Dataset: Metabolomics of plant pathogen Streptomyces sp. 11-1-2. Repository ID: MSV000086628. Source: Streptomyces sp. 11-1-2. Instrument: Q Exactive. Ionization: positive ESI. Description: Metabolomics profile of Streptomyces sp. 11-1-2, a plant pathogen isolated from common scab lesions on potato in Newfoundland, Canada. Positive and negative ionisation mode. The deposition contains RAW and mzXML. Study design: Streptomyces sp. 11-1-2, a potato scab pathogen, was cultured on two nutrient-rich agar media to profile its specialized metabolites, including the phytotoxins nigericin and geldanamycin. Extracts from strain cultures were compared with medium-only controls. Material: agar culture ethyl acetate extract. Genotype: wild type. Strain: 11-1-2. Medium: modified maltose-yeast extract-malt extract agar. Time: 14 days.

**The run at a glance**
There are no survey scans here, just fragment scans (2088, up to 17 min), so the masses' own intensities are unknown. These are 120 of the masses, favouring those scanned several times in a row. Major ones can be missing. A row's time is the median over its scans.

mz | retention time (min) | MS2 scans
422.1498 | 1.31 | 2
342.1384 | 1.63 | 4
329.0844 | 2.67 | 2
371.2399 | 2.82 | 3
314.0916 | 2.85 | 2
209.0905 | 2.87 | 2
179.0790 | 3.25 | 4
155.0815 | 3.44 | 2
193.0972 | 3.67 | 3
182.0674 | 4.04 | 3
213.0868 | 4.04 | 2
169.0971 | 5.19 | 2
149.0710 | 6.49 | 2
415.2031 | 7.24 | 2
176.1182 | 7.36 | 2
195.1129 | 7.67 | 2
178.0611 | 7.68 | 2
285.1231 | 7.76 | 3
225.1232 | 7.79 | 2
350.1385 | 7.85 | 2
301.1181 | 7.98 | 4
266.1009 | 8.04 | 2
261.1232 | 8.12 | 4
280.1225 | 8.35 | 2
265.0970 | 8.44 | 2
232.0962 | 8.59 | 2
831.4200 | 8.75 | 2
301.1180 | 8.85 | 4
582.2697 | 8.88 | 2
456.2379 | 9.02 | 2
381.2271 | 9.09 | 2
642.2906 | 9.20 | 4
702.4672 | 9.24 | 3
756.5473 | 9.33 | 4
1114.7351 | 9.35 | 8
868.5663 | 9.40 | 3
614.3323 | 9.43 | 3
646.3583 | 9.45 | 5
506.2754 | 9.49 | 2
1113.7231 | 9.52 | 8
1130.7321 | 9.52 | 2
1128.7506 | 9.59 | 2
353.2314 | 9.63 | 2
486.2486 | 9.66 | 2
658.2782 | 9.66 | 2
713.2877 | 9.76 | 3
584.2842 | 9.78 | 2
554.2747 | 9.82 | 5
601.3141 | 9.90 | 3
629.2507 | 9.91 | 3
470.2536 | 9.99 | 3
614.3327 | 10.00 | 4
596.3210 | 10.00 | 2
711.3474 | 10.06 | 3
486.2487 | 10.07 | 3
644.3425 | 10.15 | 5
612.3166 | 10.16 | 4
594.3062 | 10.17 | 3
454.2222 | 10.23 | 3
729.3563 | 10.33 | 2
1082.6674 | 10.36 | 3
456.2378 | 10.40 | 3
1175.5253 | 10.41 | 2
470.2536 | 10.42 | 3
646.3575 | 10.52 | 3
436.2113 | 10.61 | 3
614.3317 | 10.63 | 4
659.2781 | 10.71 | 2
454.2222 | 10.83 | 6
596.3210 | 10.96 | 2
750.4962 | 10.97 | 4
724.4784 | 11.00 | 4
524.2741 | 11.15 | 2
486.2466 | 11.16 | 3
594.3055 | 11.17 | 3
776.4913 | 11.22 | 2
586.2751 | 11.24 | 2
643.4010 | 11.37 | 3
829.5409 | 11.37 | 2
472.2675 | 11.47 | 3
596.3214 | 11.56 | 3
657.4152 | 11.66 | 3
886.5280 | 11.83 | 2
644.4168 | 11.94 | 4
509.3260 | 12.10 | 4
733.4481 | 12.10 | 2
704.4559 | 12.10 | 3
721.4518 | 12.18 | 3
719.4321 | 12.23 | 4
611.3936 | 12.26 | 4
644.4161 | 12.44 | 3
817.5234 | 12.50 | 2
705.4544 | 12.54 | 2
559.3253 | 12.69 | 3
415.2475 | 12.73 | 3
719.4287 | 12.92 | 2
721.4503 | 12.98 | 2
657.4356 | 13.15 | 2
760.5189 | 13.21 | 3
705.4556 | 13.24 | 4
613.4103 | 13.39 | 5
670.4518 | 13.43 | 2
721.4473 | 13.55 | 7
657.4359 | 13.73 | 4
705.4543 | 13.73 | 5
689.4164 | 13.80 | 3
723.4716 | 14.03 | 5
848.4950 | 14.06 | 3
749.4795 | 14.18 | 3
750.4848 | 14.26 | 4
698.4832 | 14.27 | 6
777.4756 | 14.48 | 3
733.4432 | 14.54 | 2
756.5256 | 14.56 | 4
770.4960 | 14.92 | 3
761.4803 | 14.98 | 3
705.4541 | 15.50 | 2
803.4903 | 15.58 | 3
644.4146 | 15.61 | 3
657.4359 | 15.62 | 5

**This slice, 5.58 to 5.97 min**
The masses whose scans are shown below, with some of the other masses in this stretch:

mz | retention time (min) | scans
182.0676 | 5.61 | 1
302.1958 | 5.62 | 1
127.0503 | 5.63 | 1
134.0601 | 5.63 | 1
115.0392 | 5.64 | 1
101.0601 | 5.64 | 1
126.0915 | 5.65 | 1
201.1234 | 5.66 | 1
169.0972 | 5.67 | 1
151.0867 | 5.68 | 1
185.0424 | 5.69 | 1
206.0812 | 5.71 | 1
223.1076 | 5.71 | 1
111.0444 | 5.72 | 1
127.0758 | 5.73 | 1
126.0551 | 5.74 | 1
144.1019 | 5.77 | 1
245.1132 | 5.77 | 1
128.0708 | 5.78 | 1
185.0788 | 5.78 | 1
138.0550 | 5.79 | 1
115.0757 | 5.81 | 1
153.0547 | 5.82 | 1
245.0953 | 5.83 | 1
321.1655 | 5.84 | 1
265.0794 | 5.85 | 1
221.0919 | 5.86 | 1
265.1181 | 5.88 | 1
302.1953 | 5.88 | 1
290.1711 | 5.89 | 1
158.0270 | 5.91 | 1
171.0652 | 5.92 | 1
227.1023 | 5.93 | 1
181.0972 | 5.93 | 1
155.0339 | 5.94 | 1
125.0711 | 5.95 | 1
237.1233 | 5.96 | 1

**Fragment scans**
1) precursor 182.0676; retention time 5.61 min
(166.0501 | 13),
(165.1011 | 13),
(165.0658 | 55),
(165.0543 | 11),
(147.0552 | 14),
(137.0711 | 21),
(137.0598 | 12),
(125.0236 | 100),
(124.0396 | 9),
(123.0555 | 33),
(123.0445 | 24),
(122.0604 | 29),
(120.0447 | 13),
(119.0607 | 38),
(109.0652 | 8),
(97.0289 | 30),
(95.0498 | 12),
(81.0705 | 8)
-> Low-mass fragments fit 165.0658 C8H9N2O2+, 137.0711 C7H9N2O+, 125.0236 C6H5O3+, 124.0396 C6H6NO2+, 123.0555 C6H7N2O+, 123.0445 C7H7O2+, 122.0604 C7H8NO+, 119.0607 C7H7N2+, 109.0652 C7H9O+.

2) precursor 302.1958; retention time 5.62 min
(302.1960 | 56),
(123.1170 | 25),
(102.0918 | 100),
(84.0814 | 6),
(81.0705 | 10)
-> Tentatively CC1(C)CC(OC(=O)CCC(=O)O)CC(C)(C)N1CCO or a related isomer (C15H27NO5, [M+H]+). (p = 0.52).
Fragment ions: 302.1960 = precursor | 123.1170 = C9H15+ (C6H13NO5 lost) | 102.0918 = C5H12NO+ | 84.0814 = C5H10N+ | 81.0705 = C6H9+
Candidates for C15H27NO5 [M+H]+, with the chance of each: CC1(C)CC(OC(=O)CCC(=O)O)CC(C)(C)N1CCO (0.34) | CC1(C)CC(O)CC(C)(C)N1CCOC(=O)CCC(=O)O (0.07) | CCON1C(C)(C)CC(OC(=O)CCC(=O)O)CC1(C)C (0.03) | other (0.56)

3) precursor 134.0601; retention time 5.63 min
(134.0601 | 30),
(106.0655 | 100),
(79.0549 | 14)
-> Likely formula C8H7NO ([M+H]+, ion C8H8NO+). (p = 0.86).
Fragment ions: 134.0601 = precursor | 106.0655 = C7H8N+ (CO lost) | 79.0549 = C6H7+ (C2HNO lost)
Candidates for C8H7NO [M+H]+, with the chance of each: 2-Oxindole, O=C1Cc2ccccc2N1 (0.37) | other (0.63)

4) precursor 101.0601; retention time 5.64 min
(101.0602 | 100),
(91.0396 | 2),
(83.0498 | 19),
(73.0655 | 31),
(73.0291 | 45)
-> Likely formula C5H8O2 ([M+H]+, ion C5H9O2+). (p = 0.78).
Fragment ions: 101.0602 = precursor | 83.0498 = C5H7O+ (H2O lost) | 73.0655 = C4H9O+ (CO lost) | 73.0291 = C3H5O2+ (C2H4 lost)
Candidates for C5H8O2 [M+H]+, with the chance of each: 2(3H)-Furanone, dihydro-3-methyl-, (R)-, CC1CCOC1=O (0.14) | Gamma-Valerolactone, CC1CCC(=O)O1 (0.14) | 1,5-dioxaspiro[3.3]heptane, C1CC2(CCO2)O1 (0.14) | 2-ethenyloxetan-2-ol, C=CC1(O)CCO1 (0.09) | Ethyl acrylate, C=CC(=O)OCC (0.06) | other (0.43)

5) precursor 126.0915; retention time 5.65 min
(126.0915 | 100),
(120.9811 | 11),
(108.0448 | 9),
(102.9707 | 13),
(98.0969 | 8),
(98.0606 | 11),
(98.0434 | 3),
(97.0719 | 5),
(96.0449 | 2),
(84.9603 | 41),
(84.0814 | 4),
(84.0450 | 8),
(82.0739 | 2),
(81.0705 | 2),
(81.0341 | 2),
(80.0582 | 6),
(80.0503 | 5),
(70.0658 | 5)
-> The ion is C7H12NO+. This ion alone may not settle the call.

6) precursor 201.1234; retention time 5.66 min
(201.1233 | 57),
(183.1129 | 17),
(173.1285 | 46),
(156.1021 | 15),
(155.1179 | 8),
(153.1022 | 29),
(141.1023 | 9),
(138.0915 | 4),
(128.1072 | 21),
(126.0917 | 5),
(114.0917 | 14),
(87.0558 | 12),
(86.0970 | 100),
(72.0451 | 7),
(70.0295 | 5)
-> The ion is C9H17N2O3+. (p = 1.00).
Fragment ions: 201.1233 = precursor | 183.1129 = C9H15N2O2+ (H2O lost) | 173.1285 = C8H17N2O2+ (CO lost) | 156.1021 = C8H14NO2+ (CH3NO lost) | 155.1179 = C8H15N2O+ (CH2O2 lost) | 153.1022 = C8H13N2O+ (CH4O2 lost) | 141.1023 = C7H13N2O+ (C2H4O2 lost) | 138.0915 = C8H12NO+ (CH5NO2 lost) | 128.1072 = C7H14NO+ (C2H3NO2 lost) | 126.0917 = C7H12NO+ (C2H5NO2 lost) | 114.0917 = C6H12NO+ (C3H5NO2 lost) | 87.0558 = C3H7N2O+ (C6H10O2 lost) | 86.0970 = C5H12N+ (C4H5NO3 lost) | 72.0451 = C3H6NO+ (C6H11NO2 lost) | 70.0295 = C3H4NO+ (C6H13NO2 lost)

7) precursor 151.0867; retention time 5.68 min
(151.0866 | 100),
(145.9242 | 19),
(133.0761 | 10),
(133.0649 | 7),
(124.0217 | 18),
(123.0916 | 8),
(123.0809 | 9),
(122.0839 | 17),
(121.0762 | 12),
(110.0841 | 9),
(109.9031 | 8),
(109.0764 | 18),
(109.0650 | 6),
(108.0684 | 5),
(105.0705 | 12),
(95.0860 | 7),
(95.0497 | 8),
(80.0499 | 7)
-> Likely formula C8H10N2O ([M+H]+, ion C8H11N2O+). (p = 0.73).
Fragment ions: 151.0866 = precursor | 133.0761 = C8H9N2+ (H2O lost) | 123.0916 = C7H11N2+ (CO lost) | 122.0839 = C7H10N2+• | 121.0762 = C7H9N2+ (CH2O lost) | 109.0764 = C6H9N2+ (C2H2O lost) | 109.0650 = C7H9O+ (CH2N2 lost) | 108.0684 = C6H8N2+• | 95.0860 = C7H11+ (CN2O lost) | 95.0497 = C6H7O+ (C2H4N2 lost) | 80.0499 = C5H6N+ (C3H5NO lost)

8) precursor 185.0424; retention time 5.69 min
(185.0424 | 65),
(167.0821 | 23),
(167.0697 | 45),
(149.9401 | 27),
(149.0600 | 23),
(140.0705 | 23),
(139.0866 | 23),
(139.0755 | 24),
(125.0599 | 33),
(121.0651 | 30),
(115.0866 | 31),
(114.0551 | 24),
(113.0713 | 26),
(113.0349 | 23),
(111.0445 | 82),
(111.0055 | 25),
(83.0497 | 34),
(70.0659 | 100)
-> Low-mass fragments fit 113.0349 C4H5N2O2+, 83.0497 C5H7O+.

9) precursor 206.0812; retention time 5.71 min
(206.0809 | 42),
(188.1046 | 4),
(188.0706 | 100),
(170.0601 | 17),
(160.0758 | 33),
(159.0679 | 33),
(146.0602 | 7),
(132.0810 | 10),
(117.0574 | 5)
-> Likely formula C11H11NO3 ([M+H]+, ion C11H12NO3+). (p = 0.93).
Fragment ions: 206.0809 = precursor | 188.0706 = C11H10NO2+ (H2O lost) | 170.0601 = C11H8NO+ (2 H2O lost) | 160.0758 = C10H10NO+ (CH2O2 lost) | 159.0679 = C10H9NO+• | 146.0602 = C9H8NO+ (C2H4O2 lost) | 132.0810 = C9H10N+ (C2H2O3 lost)

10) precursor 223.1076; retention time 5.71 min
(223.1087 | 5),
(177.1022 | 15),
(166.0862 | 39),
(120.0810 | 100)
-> [M+H]+ of Glycyl-L-phenylalanine (C11H14N2O3); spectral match. NCC(=O)NC(Cc1ccccc1)C(=O)O.
Fragment ions: 223.1087 = precursor | 177.1022 = C10H13N2O+ (CH2O2 lost) | 166.0862 = C9H12NO2+ (piece *NC(Cc1ccccc1)C(=O)O) | 120.0810 = C8H10N+ phenylalanine immonium

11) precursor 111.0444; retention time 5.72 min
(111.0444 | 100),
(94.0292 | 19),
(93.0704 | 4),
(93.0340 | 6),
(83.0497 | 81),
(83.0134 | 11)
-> Tentative composition C6H7O2+. A better scan would help confirm this. (p = 0.71).
Fragment ions: 111.0444 = precursor | 93.0340 = C6H5O+ (H2O lost) | 83.0497 = C5H7O+ (CO lost) | 83.0134 = C4H3O2+ (C2H4 lost)
Candidates for C6H6O2 [M+H]+, with the chance of each: Hydroquinone, Oc1ccc(O)cc1 (0.06) | Resorcinol, Oc1cccc(O)c1 (0.04) | Catechol, Oc1ccccc1O (0.04) | 5-Methylfurfural, Cc1ccc(C=O)o1 (0.03) | other (0.83)

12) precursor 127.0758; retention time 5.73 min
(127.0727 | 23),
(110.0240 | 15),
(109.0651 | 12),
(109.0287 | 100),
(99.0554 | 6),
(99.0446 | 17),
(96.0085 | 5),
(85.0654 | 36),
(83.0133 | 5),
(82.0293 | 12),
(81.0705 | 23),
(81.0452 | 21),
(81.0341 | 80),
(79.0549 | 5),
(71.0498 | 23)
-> Likely formula C7H10O2 ([M+H]+, ion C7H11O2+). (p = 0.78).
Fragment ions: 109.0651 = C7H9O+ (H2O lost) | 99.0446 = C5H7O2+ (C2H4 lost) | 85.0654 = C5H9O+ (C2H2O lost) | 83.0133 = C4H3O2+ (C3H8 lost) | 81.0705 = C6H9+ (CH2O2 lost) | 81.0341 = C5H5O+ (C2H6O lost) | 79.0549 = C6H7+ (CH4O2 lost) | 71.0498 = C4H7O+ (C3H4O lost)
Candidates for C7H10O2 [M+H]+, with the chance of each: 2-(Ethoxymethyl)furan, CCOCc1ccco1 (0.34) | 6-heptynoic acid, C#CCCCCC(=O)O (0.08) | 3-propylcyclobutane-1,2-dione, CCCC1CC(=O)C1=O (0.03) | other (0.55)

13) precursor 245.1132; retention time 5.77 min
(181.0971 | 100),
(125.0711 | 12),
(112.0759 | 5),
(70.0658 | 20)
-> Likely formula C10H16N2O5 ([M+H]+, ion C10H17N2O5+). (p = 0.97).
Fragment ions: 181.0971 = C9H13N2O2+ (CH2O2 + H2O lost) | 125.0711 = C6H9N2O+ (C4H8O4 lost) | 112.0759 = C6H10NO+ (C4H7NO4 lost) | 70.0658 = C4H8N+ (C6H9NO5 lost)

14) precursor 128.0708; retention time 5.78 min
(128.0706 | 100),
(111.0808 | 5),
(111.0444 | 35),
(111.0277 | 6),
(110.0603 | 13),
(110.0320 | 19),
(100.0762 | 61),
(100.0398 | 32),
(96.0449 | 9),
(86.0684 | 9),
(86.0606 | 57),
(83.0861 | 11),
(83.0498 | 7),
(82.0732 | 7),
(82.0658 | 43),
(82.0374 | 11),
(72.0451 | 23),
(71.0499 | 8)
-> The ion is C6H10NO2+. (p = 1.00).
Fragment ions: 128.0706 = precursor | 111.0444 = C6H7O2+ (NH3 lost) | 110.0603 = C6H8NO+ (H2O lost) | 100.0762 = C5H10NO+ (CO lost) | 100.0398 = C4H6NO2+ (C2H4 lost) | 96.0449 = C5H6NO+ (CH4O lost) | 86.0606 = C4H8NO+ (C2H2O lost) | 83.0498 = C5H7O+ (CH3NO lost) | 82.0658 = C5H8N+ (CH2O2 lost) | 72.0451 = C3H6NO+ (C3H4O lost) | 71.0499 = C4H7O+ (C2H3NO lost)

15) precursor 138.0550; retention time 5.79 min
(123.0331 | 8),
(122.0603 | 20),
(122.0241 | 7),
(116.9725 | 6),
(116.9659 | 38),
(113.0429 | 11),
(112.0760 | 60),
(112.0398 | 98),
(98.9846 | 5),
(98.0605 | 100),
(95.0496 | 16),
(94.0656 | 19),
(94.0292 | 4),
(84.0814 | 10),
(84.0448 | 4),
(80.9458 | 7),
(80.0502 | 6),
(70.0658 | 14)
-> The ion is C7H8NO2+. (p = 0.94).
Fragment ions: 122.0241 = C6H4NO2+ (CH4 lost) | 112.0398 = C5H6NO2+ (C2H2 lost) | 95.0496 = C6H7O+ (HNCO lost) | 94.0656 = C6H8N+ (CO2 lost) | 94.0292 = C5H4NO+ (C2H4O lost) | 84.0448 = C4H6NO+ (C3H2O lost) | 80.0502 = C5H6N+ (C2H2O2 lost)

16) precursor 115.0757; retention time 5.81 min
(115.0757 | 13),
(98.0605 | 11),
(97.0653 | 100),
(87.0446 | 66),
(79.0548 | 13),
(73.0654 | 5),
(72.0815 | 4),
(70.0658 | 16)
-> Losses from the precursor: H2O to 97.0653, C2H4 to 87.0446, 2 H2O to 79.0548. Low-mass fragments fit 97.0653 C6H9O+, 87.0446 C4H7O2+, 70.0658 C4H8N+.

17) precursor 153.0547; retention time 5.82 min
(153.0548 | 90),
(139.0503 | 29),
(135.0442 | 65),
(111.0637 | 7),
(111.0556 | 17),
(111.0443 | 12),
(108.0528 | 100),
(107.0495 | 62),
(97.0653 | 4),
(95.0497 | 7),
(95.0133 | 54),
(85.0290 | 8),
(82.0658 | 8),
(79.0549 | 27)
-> The ion is C8H9O3+. (p = 1.00).
Fragment ions: 153.0548 = precursor | 135.0442 = C8H7O2+ (H2O lost) | 111.0443 = C6H7O2+ (C2H2O lost) | 107.0495 = C7H7O+ (CH2O2 lost) | 97.0653 = C6H9O+ (C2O2 lost) | 95.0497 = C6H7O+ (C2H2O2 lost) | 95.0133 = C5H3O2+ (C3H6O lost) | 85.0290 = C4H5O2+ (C4H4O lost) | 79.0549 = C6H7+ (C2H2O3 lost)

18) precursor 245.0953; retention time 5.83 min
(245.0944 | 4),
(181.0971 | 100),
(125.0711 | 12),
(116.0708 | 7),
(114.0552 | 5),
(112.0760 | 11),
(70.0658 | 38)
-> Tentative composition C10H17N2O3S+. (p = 0.76).
Fragment ions: 245.0944 = precursor | 181.0971 = C9H13N2O2+ (CH4OS lost) | 125.0711 = C6H9N2O+ (C4H8O2S lost) | 116.0708 = C5H10NO2+ (C5H7NOS lost) | 114.0552 = C5H8NO2+ (C5H9NOS lost) | 112.0760 = C6H10NO+ (C4H7NO2S lost) | 70.0658 = C4H8N+ (C6H9NO3S lost)

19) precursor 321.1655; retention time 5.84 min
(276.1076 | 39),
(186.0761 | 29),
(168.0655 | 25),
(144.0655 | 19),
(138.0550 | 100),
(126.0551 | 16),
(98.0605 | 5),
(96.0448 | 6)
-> The ion is C13H25N2O7+. (p = 1.00).
Fragment ions: 276.1076 = C11H18NO7+ (C2H7N lost) | 186.0761 = C8H12NO4+ (C5H13NO3 lost) | 168.0655 = C8H10NO3+ | 144.0655 = C6H10NO3+ (C7H15NO4 lost) | 138.0550 = C7H8NO2+ | 126.0551 = C6H8NO2+ (C7H17NO5 lost) | 98.0605 = C5H8NO+ | 96.0448 = C5H6NO+

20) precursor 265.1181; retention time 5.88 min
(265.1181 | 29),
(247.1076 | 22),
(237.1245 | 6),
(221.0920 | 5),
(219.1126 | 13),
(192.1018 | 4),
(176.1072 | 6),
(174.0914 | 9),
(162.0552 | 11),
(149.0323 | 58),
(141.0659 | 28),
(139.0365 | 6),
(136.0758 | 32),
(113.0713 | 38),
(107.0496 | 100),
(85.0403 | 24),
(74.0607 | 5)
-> Likely formula C13H16N2O4 ([M+H]+, ion C13H17N2O4+). (p = 0.91). Likely class: Carboxylic acids and derivatives.
Fragment ions: 265.1181 = precursor | 247.1076 = C13H15N2O3+ (H2O lost) | 237.1245 = C12H17N2O3+ (CO lost) | 221.0920 = C11H13N2O3+ (C2H4O lost) | 219.1126 = C12H15N2O2+ (CH2O2 lost) | 192.1018 = C11H14NO2+ (C2H3NO2 lost) | 176.1072 = C11H14NO+ (C2H3NO3 lost) | 174.0914 = C11H12NO+ (C2H5NO3 lost) | 162.0552 = C9H8NO2+ (C4H9NO2 lost) | 141.0659 = C6H9N2O2+ (C7H8O2 lost) | 136.0758 = C8H10NO+ (C5H7NO3 lost) | 113.0713 = C5H9N2O+ (C8H8O3 lost) | 107.0496 = C7H7O+ (C6H10N2O3 lost) | 85.0403 = C3H5N2O+ (C10H12O3 lost) | 74.0607 = C3H8NO+ (C10H9NO3 lost)
Candidates for C13H16N2O4 [M+H]+, with the chance of each: CC(O)C1NC(=O)C(Cc2ccc(O)cc2)NC1=O (0.43) | other (0.57)

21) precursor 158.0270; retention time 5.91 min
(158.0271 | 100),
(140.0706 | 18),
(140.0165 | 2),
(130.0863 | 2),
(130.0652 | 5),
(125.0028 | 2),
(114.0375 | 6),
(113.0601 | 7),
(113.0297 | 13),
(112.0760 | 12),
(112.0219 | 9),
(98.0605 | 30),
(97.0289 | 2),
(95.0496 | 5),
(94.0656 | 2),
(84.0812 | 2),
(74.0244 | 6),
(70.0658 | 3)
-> Tentative composition C6H8NO2S+. (p = 0.66).
Fragment ions: 158.0271 = precursor | 140.0165 = C6H6NOS+ (H2O lost) | 114.0375 = C5H8NS+ (CO2 lost) | 112.0219 = C5H6NS+ (CH2O2 lost) | 98.0605 = C5H8NO+ (COS lost) | 97.0289 = C5H5O2+ (CH3NS lost) | 95.0496 = C6H7O+ (HNOS lost) | 94.0656 = C6H8N+ (O2S lost) | 74.0244 = C2H4NO2+ (C4H4S lost) | 70.0658 = C4H8N+ (C2O2S lost)
Candidates for C6H7NO2S [M+H]+, with the chance of each: Cc1ncsc1CC(=O)O (0.21) | other (0.79)

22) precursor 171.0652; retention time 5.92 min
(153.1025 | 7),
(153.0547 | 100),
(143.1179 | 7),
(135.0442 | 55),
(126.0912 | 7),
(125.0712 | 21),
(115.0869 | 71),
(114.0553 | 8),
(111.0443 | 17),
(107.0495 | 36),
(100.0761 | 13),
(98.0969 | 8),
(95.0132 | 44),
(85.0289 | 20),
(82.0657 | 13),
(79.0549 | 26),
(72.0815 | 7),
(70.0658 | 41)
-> Losses from the precursor: H2O to 153.0547, 2 H2O to 135.0442, C2H4O2 to 111.0443, CH2O2 + H2O to 107.0495. Low-mass fragments fit 153.0547 C8H9O3+, 125.0712 C6H9N2O+, 114.0553 C5H8NO2+, 111.0443 C6H7O2+, 107.0495 C7H7O+, 95.0132 C5H3O2+, 85.0289 C4H5O2+, 79.0549 C6H7+.

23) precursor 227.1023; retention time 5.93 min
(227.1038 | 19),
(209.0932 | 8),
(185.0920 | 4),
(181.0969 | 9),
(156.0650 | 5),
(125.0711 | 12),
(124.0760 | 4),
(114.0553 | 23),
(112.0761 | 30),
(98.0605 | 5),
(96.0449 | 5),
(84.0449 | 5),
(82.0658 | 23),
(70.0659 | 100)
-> The ion is C10H15N2O4+. (p = 0.99).
Fragment ions: 227.1038 = precursor | 209.0932 = C10H13N2O3+ (H2O lost) | 185.0920 = C8H13N2O3+ (C2H2O lost) | 181.0969 = C9H13N2O2+ (CH2O2 lost) | 156.0650 = C7H10NO3+ (C3H5NO lost) | 125.0711 = C6H9N2O+ (C4H6O3 lost) | 124.0760 = C7H10NO+ (C3H5NO3 lost) | 114.0553 = C5H8NO2+ (C5H7NO2 lost) | 112.0761 = C6H10NO+ (C4H5NO3 lost) | 98.0605 = C5H8NO+ (C5H7NO3 lost) | 96.0449 = C5H6NO+ (C5H9NO3 lost) | 84.0449 = C4H6NO+ (C6H9NO3 lost) | 82.0658 = C5H8N+ (C5H7NO4 lost) | 70.0659 = C4H8N+ (C6H7NO4 lost)

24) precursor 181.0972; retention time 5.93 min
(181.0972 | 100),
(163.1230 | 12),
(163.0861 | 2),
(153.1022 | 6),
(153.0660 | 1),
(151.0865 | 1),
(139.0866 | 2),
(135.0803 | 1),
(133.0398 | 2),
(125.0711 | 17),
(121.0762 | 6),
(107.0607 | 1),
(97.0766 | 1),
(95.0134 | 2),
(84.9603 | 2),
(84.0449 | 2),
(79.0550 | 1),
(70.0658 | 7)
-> The ion is C9H13N2O2+. (p = 0.98).
Fragment ions: 181.0972 = precursor | 163.0861 = C9H11N2O+ (H2O lost) | 153.1022 = C8H13N2O+ (CO lost) | 153.0660 = C7H9N2O2+ (C2H4 lost) | 151.0865 = C8H11N2O+ (CH2O lost) | 139.0866 = C7H11N2O+ (C2H2O lost) | 133.0398 = C7H5N2O+ | 125.0711 = C6H9N2O+ (C3H4O lost) | 121.0762 = C7H9N2+ (C2H4O2 lost) | 107.0607 = C6H7N2+ (C3H6O2 lost) | 97.0766 = C5H9N2+ (C4H4O2 lost) | 95.0134 = C5H3O2+ (C4H10N2 lost) | 84.0449 = C4H6NO+ (C5H7NO lost) | 79.0550 = C6H7+ (C3H6N2O2 lost) | 70.0658 = C4H8N+ (C5H5NO2 lost)

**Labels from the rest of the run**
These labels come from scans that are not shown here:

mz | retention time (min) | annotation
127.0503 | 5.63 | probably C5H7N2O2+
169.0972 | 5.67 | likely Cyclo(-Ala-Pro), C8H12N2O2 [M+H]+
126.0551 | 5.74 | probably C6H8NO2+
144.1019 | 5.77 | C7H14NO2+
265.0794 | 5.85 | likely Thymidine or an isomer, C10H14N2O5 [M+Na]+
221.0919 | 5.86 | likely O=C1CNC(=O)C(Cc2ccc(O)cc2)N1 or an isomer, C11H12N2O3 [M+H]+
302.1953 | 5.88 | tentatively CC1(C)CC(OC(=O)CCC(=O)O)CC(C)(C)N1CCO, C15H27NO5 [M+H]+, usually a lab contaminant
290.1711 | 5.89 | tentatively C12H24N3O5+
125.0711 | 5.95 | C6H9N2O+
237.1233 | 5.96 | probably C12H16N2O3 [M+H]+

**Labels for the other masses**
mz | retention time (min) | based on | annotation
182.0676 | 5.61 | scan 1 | unknown
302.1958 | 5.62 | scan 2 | tentatively CC1(C)CC(OC(=O)CCC(=O)O)CC(C)(C)N1CCO or an isomer, C15H27NO5 [M+H]+, usually a lab contaminant
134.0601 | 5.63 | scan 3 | probably C8H7NO [M+H]+
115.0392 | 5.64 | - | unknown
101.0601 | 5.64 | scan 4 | probably C5H8O2 [M+H]+
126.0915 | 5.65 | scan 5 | probably C7H12NO+
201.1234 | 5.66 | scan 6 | C9H17N2O3+
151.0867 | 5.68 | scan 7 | probably C8H10N2O [M+H]+
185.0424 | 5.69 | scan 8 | unknown
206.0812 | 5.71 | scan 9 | probably C11H11NO3 [M+H]+
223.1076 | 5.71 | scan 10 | putatively Glycyl-L-phenylalanine, C11H14N2O3 [M+H]+
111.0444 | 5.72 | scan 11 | tentatively C6H7O2+
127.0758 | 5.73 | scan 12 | probably C7H10O2 [M+H]+
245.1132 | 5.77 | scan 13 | probably C10H16N2O5 [M+H]+
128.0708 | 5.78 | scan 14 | C6H10NO2+
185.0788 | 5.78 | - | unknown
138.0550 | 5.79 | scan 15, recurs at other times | C7H8NO2+ (perhaps background, or a peak's tail)
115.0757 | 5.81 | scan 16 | unknown
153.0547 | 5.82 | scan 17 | C8H9O3+
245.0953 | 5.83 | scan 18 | tentatively C10H17N2O3S+
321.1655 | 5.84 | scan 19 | C13H25N2O7+
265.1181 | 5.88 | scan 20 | probably C13H16N2O4 [M+H]+
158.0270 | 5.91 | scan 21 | tentatively C6H8NO2S+
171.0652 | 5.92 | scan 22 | unknown
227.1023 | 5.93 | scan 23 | C10H15N2O4+
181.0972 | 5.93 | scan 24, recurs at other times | C9H13N2O2+ (perhaps background, or a peak's tail)
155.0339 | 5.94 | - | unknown